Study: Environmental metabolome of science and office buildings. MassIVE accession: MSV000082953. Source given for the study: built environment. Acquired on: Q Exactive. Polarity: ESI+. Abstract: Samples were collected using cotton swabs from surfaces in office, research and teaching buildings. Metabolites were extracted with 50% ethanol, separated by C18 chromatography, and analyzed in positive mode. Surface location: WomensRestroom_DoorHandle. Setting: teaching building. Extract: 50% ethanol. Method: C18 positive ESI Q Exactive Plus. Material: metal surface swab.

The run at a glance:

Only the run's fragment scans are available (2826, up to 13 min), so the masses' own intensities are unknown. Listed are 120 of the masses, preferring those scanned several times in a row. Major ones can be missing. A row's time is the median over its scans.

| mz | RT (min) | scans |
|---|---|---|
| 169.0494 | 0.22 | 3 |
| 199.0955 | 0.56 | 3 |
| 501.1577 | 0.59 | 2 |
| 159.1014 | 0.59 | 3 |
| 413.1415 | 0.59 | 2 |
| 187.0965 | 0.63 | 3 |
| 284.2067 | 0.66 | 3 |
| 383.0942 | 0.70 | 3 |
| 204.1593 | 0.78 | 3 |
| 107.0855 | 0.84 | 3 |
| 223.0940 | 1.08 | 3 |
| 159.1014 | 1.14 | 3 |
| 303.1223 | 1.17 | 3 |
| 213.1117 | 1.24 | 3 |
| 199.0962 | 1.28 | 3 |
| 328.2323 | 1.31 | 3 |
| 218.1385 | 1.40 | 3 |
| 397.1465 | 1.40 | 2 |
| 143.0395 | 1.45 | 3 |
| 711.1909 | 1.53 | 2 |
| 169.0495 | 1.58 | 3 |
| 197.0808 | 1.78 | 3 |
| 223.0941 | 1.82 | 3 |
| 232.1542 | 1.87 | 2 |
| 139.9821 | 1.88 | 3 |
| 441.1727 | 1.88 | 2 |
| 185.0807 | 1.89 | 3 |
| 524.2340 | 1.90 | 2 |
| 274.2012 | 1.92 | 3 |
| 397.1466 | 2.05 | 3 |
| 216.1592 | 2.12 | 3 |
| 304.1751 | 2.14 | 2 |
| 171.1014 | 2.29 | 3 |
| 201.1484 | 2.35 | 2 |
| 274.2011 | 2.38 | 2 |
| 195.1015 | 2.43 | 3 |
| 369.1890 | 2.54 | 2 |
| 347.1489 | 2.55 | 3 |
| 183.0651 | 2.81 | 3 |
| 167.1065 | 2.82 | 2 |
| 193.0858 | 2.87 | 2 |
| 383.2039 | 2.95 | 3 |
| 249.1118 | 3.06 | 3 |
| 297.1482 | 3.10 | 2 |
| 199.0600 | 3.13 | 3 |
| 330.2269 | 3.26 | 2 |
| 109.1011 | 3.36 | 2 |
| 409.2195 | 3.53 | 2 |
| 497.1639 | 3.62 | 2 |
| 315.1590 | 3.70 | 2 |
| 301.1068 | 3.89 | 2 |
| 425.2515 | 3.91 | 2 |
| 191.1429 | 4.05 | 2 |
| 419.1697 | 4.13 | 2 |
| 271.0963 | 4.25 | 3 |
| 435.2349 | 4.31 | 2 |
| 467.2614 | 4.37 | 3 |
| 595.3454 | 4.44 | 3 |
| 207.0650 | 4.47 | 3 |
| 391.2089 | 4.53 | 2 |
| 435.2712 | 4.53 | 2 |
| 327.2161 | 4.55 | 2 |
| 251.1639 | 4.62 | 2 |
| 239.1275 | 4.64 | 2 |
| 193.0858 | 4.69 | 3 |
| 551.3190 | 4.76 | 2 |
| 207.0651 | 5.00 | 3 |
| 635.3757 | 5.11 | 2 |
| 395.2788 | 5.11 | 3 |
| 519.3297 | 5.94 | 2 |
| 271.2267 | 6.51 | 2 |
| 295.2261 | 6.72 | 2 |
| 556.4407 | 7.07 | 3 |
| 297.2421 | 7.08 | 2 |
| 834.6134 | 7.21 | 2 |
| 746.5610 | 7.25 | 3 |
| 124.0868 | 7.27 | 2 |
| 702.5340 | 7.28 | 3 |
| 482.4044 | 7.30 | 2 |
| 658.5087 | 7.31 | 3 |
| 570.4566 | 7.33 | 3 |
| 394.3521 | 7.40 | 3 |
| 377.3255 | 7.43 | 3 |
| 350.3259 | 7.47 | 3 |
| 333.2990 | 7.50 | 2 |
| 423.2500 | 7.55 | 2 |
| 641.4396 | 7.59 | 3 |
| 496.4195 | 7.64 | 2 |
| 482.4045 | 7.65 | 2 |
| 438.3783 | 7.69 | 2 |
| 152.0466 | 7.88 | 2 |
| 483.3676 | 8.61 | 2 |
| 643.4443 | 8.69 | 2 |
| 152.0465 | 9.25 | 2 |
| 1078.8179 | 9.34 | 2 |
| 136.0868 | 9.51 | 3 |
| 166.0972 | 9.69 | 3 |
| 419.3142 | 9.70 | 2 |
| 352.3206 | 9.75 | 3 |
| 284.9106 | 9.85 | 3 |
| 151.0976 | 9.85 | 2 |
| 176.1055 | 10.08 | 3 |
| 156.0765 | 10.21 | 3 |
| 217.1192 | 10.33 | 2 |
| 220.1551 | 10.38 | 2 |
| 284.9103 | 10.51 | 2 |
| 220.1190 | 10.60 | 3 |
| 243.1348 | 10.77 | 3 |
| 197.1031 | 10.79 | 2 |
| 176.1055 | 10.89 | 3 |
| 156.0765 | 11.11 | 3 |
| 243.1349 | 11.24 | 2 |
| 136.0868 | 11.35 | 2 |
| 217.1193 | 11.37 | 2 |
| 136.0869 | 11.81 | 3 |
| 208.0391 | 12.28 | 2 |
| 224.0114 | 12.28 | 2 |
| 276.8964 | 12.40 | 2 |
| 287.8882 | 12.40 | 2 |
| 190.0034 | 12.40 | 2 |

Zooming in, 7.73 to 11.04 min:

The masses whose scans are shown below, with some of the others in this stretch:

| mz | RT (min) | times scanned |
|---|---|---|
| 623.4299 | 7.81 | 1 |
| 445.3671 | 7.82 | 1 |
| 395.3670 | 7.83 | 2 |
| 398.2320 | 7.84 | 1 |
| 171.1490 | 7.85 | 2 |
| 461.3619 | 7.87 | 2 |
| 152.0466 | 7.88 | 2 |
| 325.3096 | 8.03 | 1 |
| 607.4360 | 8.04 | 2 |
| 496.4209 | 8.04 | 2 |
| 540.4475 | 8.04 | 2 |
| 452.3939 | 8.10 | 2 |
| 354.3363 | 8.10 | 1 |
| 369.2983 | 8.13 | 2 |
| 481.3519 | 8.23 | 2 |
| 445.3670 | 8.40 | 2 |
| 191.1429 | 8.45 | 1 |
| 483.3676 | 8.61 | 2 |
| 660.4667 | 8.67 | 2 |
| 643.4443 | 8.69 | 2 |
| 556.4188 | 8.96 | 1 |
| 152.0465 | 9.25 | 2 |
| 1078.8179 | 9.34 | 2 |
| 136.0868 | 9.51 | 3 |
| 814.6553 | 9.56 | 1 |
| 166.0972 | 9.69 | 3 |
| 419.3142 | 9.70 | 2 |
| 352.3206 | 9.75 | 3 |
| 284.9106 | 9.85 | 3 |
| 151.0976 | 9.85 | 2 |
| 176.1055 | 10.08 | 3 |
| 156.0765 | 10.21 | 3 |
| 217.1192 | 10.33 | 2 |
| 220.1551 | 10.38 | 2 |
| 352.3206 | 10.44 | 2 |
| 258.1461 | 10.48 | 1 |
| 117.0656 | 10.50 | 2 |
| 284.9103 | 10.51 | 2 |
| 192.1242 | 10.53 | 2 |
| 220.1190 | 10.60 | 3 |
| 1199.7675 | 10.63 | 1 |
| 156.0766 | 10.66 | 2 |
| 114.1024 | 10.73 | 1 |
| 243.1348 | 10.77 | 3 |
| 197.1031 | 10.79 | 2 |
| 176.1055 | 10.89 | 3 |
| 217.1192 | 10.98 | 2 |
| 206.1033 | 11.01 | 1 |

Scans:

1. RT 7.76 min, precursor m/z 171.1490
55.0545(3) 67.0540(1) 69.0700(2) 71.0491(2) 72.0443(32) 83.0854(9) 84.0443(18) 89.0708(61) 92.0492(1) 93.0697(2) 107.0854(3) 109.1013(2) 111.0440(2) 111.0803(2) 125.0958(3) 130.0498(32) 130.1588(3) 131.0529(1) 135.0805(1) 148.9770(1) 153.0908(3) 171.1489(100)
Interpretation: C9H19N2O+; most likely C9H18N2O as [M+H]+. No structure assigned. Confidence 0.92.
Annotated peaks:
  55.0545 C4H7+
  72.0443 C3H6NO+ (C6H13N lost)
  83.0854 C6H11+ (C3H8N2O lost)
  84.0443 C4H6NO+ (C5H13N lost)
  89.0708 C3H9N2O+ (C6H10 lost)
  107.0854 C8H11+
  171.1489 precursor
Candidates for C9H18N2O [M+H]+, with the chance of each:
  3-Cyclohexyl-1,1-dimethylurea, CN(C)C(=O)NC1CCCCC1: 14%
  other: 86%

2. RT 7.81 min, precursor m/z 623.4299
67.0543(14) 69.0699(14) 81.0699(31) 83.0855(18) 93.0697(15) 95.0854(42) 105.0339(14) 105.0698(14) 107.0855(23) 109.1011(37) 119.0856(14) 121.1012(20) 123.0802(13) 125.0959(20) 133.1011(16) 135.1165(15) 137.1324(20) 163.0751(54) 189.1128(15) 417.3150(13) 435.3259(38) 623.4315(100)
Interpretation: Tentative composition C39H59O6+. Another ion of the same compound would help confirm this. Confidence 0.82.
Annotated peaks:
  67.0543 C5H7+
  69.0699 C5H9+
  81.0699 C6H9+
  83.0855 C6H11+
  93.0697 C7H9+
  95.0854 C7H11+
  105.0339 C7H5O+
  105.0698 C8H9+
  107.0855 C8H11+
  109.1011 C8H13+
  119.0856 C9H11+
  133.1011 C10H13+
  135.1165 C10H15+
  137.1324 C10H17+
  163.0751 C10H11O2+
  189.1128 C9H17O4+
  417.3150 C30H41O+
  435.3259 C30H43O2+
  623.4315 precursor

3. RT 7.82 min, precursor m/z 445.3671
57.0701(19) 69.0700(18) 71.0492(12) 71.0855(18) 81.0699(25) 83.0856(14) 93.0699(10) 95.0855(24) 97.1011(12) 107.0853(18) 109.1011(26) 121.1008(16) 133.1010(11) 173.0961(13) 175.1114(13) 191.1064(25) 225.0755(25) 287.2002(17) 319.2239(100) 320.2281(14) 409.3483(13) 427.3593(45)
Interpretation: C29H49O3+; most likely C29H48O3 as [M+H]+. No structure assigned. Confidence 0.91. Likely class: Steroids and steroid derivatives.
Annotated peaks:
  57.0701 C4H9+
  69.0700 C5H9+
  71.0492 C4H7O+
  71.0855 C5H11+
  81.0699 C6H9+
  83.0856 C6H11+
  93.0699 C7H9+
  95.0855 C7H11+
  97.1011 C7H13+
  107.0853 C8H11+
  109.1011 C8H13+
  133.1010 C10H13+
  173.0961 C12H13O+
  175.1114 C12H15O+
  191.1064 C12H15O2+
  287.2002 C19H27O2+

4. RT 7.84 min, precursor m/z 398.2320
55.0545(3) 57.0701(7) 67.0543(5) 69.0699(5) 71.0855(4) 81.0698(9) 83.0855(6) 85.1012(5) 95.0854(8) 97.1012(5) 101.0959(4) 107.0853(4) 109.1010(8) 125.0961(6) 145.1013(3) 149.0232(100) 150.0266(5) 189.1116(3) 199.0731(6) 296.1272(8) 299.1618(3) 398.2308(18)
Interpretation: The ion is C24H32NO4+. Confidence 0.99.
Annotated peaks:
  57.0701 C4H9+
  67.0543 C5H7+
  69.0699 C5H9+
  81.0698 C6H9+
  83.0855 C6H11+
  85.1012 C6H13+
  95.0854 C7H11+
  97.1012 C7H13+
  109.1010 C8H13+
  149.0232 C8H5O3+
  296.1272 C18H18NO3+
  398.2308 precursor

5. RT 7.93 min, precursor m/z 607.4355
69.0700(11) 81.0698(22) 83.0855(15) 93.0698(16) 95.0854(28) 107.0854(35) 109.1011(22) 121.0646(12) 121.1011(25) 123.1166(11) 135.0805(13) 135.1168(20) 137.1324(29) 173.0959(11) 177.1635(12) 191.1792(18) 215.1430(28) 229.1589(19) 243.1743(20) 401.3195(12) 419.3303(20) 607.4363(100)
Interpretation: Tentative composition C39H59O5+. Another ion of the same compound would help confirm this. Confidence 0.77.
Annotated peaks:
  69.0700 C5H9+
  81.0698 C6H9+
  83.0855 C6H11+
  93.0698 C7H9+
  95.0854 C7H11+
  107.0854 C8H11+
  109.1011 C8H13+
  121.0646 C8H9O+
  123.1166 C9H15+
  135.0805 C9H11O+
  135.1168 C10H15+
  137.1324 C10H17+
  173.0959 C12H13O+
  177.1635 C13H21+
  191.1792 C14H23+
  215.1430 C15H19O+
  229.1589 C16H21O+
  243.1743 C17H23O+
  401.3195 C30H41+
  419.3303 C30H43O+
  607.4363 precursor

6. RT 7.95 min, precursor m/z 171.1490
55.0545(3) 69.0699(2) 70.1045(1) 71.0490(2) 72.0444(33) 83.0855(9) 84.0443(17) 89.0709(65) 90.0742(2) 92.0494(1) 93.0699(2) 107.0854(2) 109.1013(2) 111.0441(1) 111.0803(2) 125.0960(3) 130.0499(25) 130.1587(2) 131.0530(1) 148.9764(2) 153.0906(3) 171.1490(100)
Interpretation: C9H19N2O+; most likely C9H18N2O as [M+H]+. No structure assigned. Confidence 0.92.
Annotated peaks:
  55.0545 C4H7+
  72.0444 C3H6NO+ (C6H13N lost)
  83.0855 C6H11+ (C3H8N2O lost)
  84.0443 C4H6NO+ (C5H13N lost)
  89.0709 C3H9N2O+ (C6H10 lost)
  171.1490 precursor
Candidates for C9H18N2O [M+H]+, with the chance of each:
  3-Cyclohexyl-1,1-dimethylurea, CN(C)C(=O)NC1CCCCC1: 14%
  other: 86%

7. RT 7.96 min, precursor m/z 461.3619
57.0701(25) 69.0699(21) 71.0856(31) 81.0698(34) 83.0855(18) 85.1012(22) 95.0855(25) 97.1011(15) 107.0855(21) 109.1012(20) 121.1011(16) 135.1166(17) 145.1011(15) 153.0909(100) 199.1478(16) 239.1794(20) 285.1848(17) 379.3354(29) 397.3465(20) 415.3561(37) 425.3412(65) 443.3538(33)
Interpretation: C29H49O4+; most likely C29H48O4 as [M+H]+. No structure assigned. Confidence 0.88.
Annotated peaks:
  57.0701 C4H9+
  69.0699 C5H9+
  71.0856 C5H11+
  81.0698 C6H9+
  83.0855 C6H11+
  85.1012 C6H13+
  95.0855 C7H11+
  97.1011 C7H13+
  107.0855 C8H11+
  109.1012 C8H13+
  135.1166 C10H15+
  145.1011 C11H13+
  153.0909 C9H13O2+
  199.1478 C15H19+
  239.1794 C18H23+
  379.3354 C28H43+
  397.3465 C28H45O+ (CH2O2 + H2O lost)
  415.3561 C28H47O2+ (CH2O2 lost)
  425.3412 C29H45O2+ (2 H2O lost)

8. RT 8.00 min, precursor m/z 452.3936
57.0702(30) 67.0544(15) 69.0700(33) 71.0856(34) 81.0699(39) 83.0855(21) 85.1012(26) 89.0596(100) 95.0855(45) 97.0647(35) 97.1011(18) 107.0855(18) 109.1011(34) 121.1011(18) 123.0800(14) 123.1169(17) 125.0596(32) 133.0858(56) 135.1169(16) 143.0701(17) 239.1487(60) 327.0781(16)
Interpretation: C24H54NO6+; most likely C24H50O6 as [M+NH4]+. No structure assigned. Confidence 0.93.
Annotated peaks:
  57.0702 C4H9+
  67.0544 C5H7+
  69.0700 C5H9+
  71.0856 C5H11+
  81.0699 C6H9+
  83.0855 C6H11+
  85.1012 C6H13+
  95.0855 C7H11+
  97.0647 C6H9O+
  97.1011 C7H13+
  107.0855 C8H11+
  109.1011 C8H13+
  123.1169 C9H15+
  125.0596 C7H9O2+
  135.1169 C10H15+
  143.0701 C7H11O3+
  239.1487 C10H23O6+
Candidates for C24H50O6 [M+NH4]+, with the chance of each:
  CCCCCCCCCCCCCCOCCOCCOCCOCCOCCO: 46%
  other: 54%

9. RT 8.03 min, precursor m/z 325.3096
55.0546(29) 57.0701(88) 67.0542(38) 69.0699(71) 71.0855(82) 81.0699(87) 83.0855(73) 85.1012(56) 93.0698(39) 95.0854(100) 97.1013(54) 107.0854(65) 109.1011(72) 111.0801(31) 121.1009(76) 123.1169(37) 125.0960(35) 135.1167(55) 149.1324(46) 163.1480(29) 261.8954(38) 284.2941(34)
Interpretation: C21H41O2+; most likely C21H40O2 as [M+H]+. No structure assigned. Confidence 0.79.
Annotated peaks:
  55.0546 C4H7+
  57.0701 C4H9+
  67.0542 C5H7+
  69.0699 C5H9+
  71.0855 C5H11+
  81.0699 C6H9+
  83.0855 C6H11+
  85.1012 C6H13+
  93.0698 C7H9+
  95.0854 C7H11+
  97.1013 C7H13+
  107.0854 C8H11+
  109.1011 C8H13+
  111.0801 C7H11O+
  123.1169 C9H15+
  135.1167 C10H15+
  149.1324 C11H17+
  163.1480 C12H19+

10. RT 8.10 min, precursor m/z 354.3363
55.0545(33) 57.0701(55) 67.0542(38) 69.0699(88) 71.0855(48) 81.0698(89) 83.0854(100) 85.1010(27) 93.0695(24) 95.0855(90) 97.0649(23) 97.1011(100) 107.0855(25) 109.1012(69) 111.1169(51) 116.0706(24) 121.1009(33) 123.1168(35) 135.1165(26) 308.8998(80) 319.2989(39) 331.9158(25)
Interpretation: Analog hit: FA 22:1 amide | [M+H]+ | delta +15.9949 | +O. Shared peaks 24, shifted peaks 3. That gives C22H43NO2 ([M+H]+). The scaffold is a hypothesis.
Annotated peaks:
  55.0545 C4H7+
  57.0701 C4H9+
  67.0542 C5H7+
  69.0699 C5H9+
  71.0855 C5H11+
  81.0698 C6H9+
  83.0854 C6H11+
  85.1010 C6H13+
  93.0695 C7H9+
  95.0855 C7H11+
  97.0649 C6H9O+
  97.1011 C7H13+
  107.0855 C8H11+
  109.1012 C8H13+
  111.1169 C8H15+
  116.0706 C5H10NO2+
  123.1168 C9H15+
  135.1165 C10H15+
  319.2989 C22H39O+ (H2O + NH3 lost)

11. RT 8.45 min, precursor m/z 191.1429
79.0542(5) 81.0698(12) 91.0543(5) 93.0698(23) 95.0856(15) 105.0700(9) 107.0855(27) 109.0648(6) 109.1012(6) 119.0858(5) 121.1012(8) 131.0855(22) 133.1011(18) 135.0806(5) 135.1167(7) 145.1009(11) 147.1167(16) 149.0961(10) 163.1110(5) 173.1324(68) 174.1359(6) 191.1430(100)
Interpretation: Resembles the [M+H]+ spectrum of b-Caryophyllene oxide (C=C1CCC2OC2(C)CCC2C1CC2(C)C, m/z 221.1900); the precursor differs by -C2H6. 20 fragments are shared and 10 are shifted. So [M+H]+ of C13H18O. The scaffold is a hypothesis.
Annotated peaks:
  79.0542 C6H7+
  81.0698 C6H9+
  91.0543 C7H7+
  93.0698 C7H9+ (C6H10O lost)
  95.0856 C7H11+ (C6H8O lost)
  105.0700 C8H9+ (C5H10O lost)
  107.0855 C8H11+ (C5H8O lost)
  109.0648 C7H9O+ (C6H10 lost)
  109.1012 C8H13+ (C5H6O lost)
  119.0858 C9H11+ (C4H8O lost)
  131.0855 C10H11+ (C3H8O lost)
  133.1011 C10H13+ (C3H6O lost)
  135.0806 C9H11O+ (C4H8 lost)
  135.1167 C10H15+ (C3H4O lost)
  145.1009 C11H13+ (C2H6O lost)
  147.1167 C11H15+ (C2H4O lost)
  149.0961 C10H13O+ (C3H6 lost)
  173.1324 C13H17+ (H2O lost)
  191.1430 precursor

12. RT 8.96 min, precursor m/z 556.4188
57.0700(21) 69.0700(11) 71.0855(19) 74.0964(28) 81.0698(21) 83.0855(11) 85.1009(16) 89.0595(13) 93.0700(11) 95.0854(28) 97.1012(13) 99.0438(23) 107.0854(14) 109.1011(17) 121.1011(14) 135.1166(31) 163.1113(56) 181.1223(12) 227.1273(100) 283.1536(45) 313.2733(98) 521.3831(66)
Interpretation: The ion is C31H58NO7+. Confidence 0.99. Likely class: Glycerolipids.
Annotated peaks:
  57.0700 C4H9+
  69.0700 C5H9+
  71.0855 C5H11+
  81.0698 C6H9+
  83.0855 C6H11+
  85.1009 C6H13+
  93.0700 C7H9+
  95.0854 C7H11+
  97.1012 C7H13+
  99.0438 C5H7O2+
  107.0854 C8H11+
  109.1011 C8H13+
  135.1166 C10H15+
  163.1113 C11H15O+
  181.1223 C11H17O2+
  227.1273 C12H19O4+
  283.1536 C15H23O5+
  313.2733 C19H37O3+
  521.3831 C31H53O6+ (H2O + NH3 lost)

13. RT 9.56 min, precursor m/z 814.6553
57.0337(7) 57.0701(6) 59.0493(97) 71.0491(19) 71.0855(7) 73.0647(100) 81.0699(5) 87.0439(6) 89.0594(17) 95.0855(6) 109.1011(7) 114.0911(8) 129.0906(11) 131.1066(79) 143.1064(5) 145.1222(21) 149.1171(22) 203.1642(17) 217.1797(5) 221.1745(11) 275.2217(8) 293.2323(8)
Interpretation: Small ions: 149.1171 C7H17O3+, 145.1222 C8H17O2+, 143.1064 C8H15O2+, 131.1066 C7H15O2+, 129.0906 C7H13O2+, 114.0911 C6H12NO+, 109.1011 C8H13+, 95.0855 C7H11+, 89.0594 C4H9O2+, 87.0439 C4H7O2+, 81.0699 C6H9+, 73.0647 C4H9O+, 71.0855 C5H11+, 71.0491 C4H7O+, 59.0493 C3H7O+, 57.0701 C4H9+, 57.0337 C3H5O+. Commonly read as 89.0594 (polyethylene glycol unit), though other structures fit. No formula scored well. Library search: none.

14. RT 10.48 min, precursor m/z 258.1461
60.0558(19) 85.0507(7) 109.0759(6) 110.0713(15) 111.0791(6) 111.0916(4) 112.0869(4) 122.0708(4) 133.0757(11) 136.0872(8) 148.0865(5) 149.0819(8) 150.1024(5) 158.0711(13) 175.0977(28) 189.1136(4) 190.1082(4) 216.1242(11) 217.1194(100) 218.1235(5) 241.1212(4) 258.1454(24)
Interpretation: The ion is C12H16N7+. Another ion of the same compound would help confirm this. Confidence 0.97.
Annotated peaks:
  109.0759 C6H9N2+
  110.0713 C5H8N3+
  112.0869 C5H10N3+
  133.0757 C8H9N2+
  136.0872 C7H10N3+
  148.0865 C8H10N3+
  149.0819 C7H9N4+
  150.1024 C8H12N3+
  158.0711 C9H8N3+
  175.0977 C9H11N4+ (C3H5N3 lost)
  216.1242 C11H14N5+ (CH2N2 lost)
  217.1194 C10H13N6+ (C2H3N lost)
  258.1454 precursor

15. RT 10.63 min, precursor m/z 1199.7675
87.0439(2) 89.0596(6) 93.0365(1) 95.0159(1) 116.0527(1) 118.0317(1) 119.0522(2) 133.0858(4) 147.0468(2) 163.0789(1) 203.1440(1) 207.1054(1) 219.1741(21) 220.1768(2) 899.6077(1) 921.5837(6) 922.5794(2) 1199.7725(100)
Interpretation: Likely Antioxidant 1010, CC(C)(C)c1cc(CCC(=O)OCC(COC(=O)CCc2cc(C(C)(C)C)c(O)c(C(C)(C)C)c2)(COC(=O)CCc2cc(C(C)(C)C)c(O)c(C(C)(C)C)c2)COC(=O)CCc2cc(C(C)(C)C)c(O)c(C(C)(C)C)c2)cc(C(C)(C)C)c1O (C73H108O12, [M+Na]+). Confidence 0.88.
Annotated peaks:
  87.0439 C4H7O2+
  219.1741 C15H23O+ from *Cc1cc(C(C)(C)C)c(O)c(C(C)(C)C)c1
  1199.7725 precursor
Candidates for C73H108O12 [M+Na]+, with the chance of each:
  Antioxidant 1010, CC(C)(C)c1cc(CCC(=O)OCC(COC(=O)CCc2cc(C(C)(C)C)c(O)c(C(C)(C)C)c2)(COC(=O)CCc2cc(C(C)(C)C)c(O)c(C(C)(C)C)c2)COC(=O)CCc2cc(C(C)(C)C)c(O)c(C(C)(C)C)c2)cc(C(C)(C)C)c1O: 88%
  other: 12%

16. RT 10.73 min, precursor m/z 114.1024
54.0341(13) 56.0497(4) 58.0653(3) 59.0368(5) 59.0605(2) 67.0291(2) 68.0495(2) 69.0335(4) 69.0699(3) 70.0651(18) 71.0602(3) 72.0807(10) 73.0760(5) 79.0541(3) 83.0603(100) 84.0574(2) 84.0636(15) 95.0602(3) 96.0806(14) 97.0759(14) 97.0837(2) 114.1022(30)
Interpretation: C5H12N3+; most likely C5H11N3 as [M+H]+. No structure assigned. Confidence 0.94.
Annotated peaks:
  54.0341 C3H4N+ (C2H8N2 lost)
  56.0497 C3H6N+ (C2H6N2 lost)
  70.0651 C4H8N+ (CH4N2 lost)
  72.0807 C4H10N+ (CH2N2 lost)
  73.0760 C3H9N2+ (C2H3N lost)
  83.0603 C4H7N2+ (CH5N lost)
  97.0759 C5H9N2+ (NH3 lost)
  114.1022 precursor

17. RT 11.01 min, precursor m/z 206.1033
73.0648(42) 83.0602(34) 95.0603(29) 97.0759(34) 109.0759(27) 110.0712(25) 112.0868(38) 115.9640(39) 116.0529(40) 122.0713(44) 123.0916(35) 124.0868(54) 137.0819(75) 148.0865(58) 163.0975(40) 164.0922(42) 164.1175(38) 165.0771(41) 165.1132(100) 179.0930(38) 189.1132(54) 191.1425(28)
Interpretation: Mass differences fit HCN to 179.0930, C2H2O to 164.0922, HNCO to 163.0975. Small ions: 163.0975 C8H11N4+, 148.0865 C8H10N3+, 137.0819 C6H9N4+, 124.0868 C6H10N3+, 122.0713 C6H8N3+, 112.0868 C5H10N3+, 110.0712 C5H8N3+, 109.0759 C6H9N2+, 97.0759 C5H9N2+, 95.0603 C5H7N2+, 83.0602 C4H7N2+, 73.0648 C4H9O+. Commonly read as 110.0712 (histidine immonium), though other structures fit. No formula scored well. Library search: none.

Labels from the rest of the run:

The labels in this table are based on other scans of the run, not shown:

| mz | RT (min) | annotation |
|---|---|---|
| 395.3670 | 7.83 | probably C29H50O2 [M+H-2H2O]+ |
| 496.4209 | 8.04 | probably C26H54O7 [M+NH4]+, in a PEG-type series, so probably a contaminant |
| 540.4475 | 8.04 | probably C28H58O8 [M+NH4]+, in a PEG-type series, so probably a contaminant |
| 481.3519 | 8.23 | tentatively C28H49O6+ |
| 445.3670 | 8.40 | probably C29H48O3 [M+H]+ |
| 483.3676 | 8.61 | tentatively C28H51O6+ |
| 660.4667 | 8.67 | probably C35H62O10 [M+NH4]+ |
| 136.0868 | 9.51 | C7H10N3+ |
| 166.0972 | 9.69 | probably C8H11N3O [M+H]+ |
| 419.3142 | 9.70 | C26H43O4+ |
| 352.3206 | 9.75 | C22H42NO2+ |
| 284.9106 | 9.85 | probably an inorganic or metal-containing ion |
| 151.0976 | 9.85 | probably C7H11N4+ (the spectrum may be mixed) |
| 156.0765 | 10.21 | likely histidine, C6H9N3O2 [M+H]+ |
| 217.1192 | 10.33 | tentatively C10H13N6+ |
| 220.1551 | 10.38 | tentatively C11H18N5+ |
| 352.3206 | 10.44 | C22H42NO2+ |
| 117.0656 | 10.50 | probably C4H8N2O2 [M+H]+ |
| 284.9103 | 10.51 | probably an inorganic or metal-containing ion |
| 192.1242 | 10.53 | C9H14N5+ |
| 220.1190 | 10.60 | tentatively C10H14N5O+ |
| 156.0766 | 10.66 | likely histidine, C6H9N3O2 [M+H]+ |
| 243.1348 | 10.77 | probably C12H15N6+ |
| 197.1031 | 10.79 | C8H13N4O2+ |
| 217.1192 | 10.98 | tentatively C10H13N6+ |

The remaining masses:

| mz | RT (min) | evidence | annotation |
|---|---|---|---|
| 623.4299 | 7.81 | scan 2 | tentatively C39H59O6+ |
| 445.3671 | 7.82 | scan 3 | probably C29H48O3 [M+H]+ |
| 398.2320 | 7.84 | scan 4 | C24H32NO4+ |
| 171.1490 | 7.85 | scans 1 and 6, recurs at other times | probably C9H18N2O [M+H]+ (perhaps background, or a peak's tail) |
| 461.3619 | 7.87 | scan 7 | probably C29H48O4 [M+H]+ |
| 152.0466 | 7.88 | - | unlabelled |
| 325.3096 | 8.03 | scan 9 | probably C21H40O2 [M+H]+ |
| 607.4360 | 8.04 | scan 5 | tentatively C39H59O5+ |
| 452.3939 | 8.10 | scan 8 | probably C24H50O6 [M+NH4]+, in a PEG-type series, so probably a contaminant |
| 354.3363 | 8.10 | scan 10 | probably C22H43NO2 [M+H]+ |
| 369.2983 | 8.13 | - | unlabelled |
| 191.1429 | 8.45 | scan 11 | probably C13H18O [M+H]+ |
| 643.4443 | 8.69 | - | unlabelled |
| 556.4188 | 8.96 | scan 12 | C31H58NO7+ |
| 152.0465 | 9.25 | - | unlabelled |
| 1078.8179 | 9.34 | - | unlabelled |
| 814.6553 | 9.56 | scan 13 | unlabelled |
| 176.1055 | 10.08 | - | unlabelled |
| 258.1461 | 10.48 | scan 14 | probably C12H16N7+ |
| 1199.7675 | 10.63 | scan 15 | likely Antioxidant 1010, C73H108O12 [M+Na]+, usually a lab contaminant |
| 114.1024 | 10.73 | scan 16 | probably C5H11N3 [M+H]+ |
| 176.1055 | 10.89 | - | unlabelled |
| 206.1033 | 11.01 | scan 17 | unlabelled |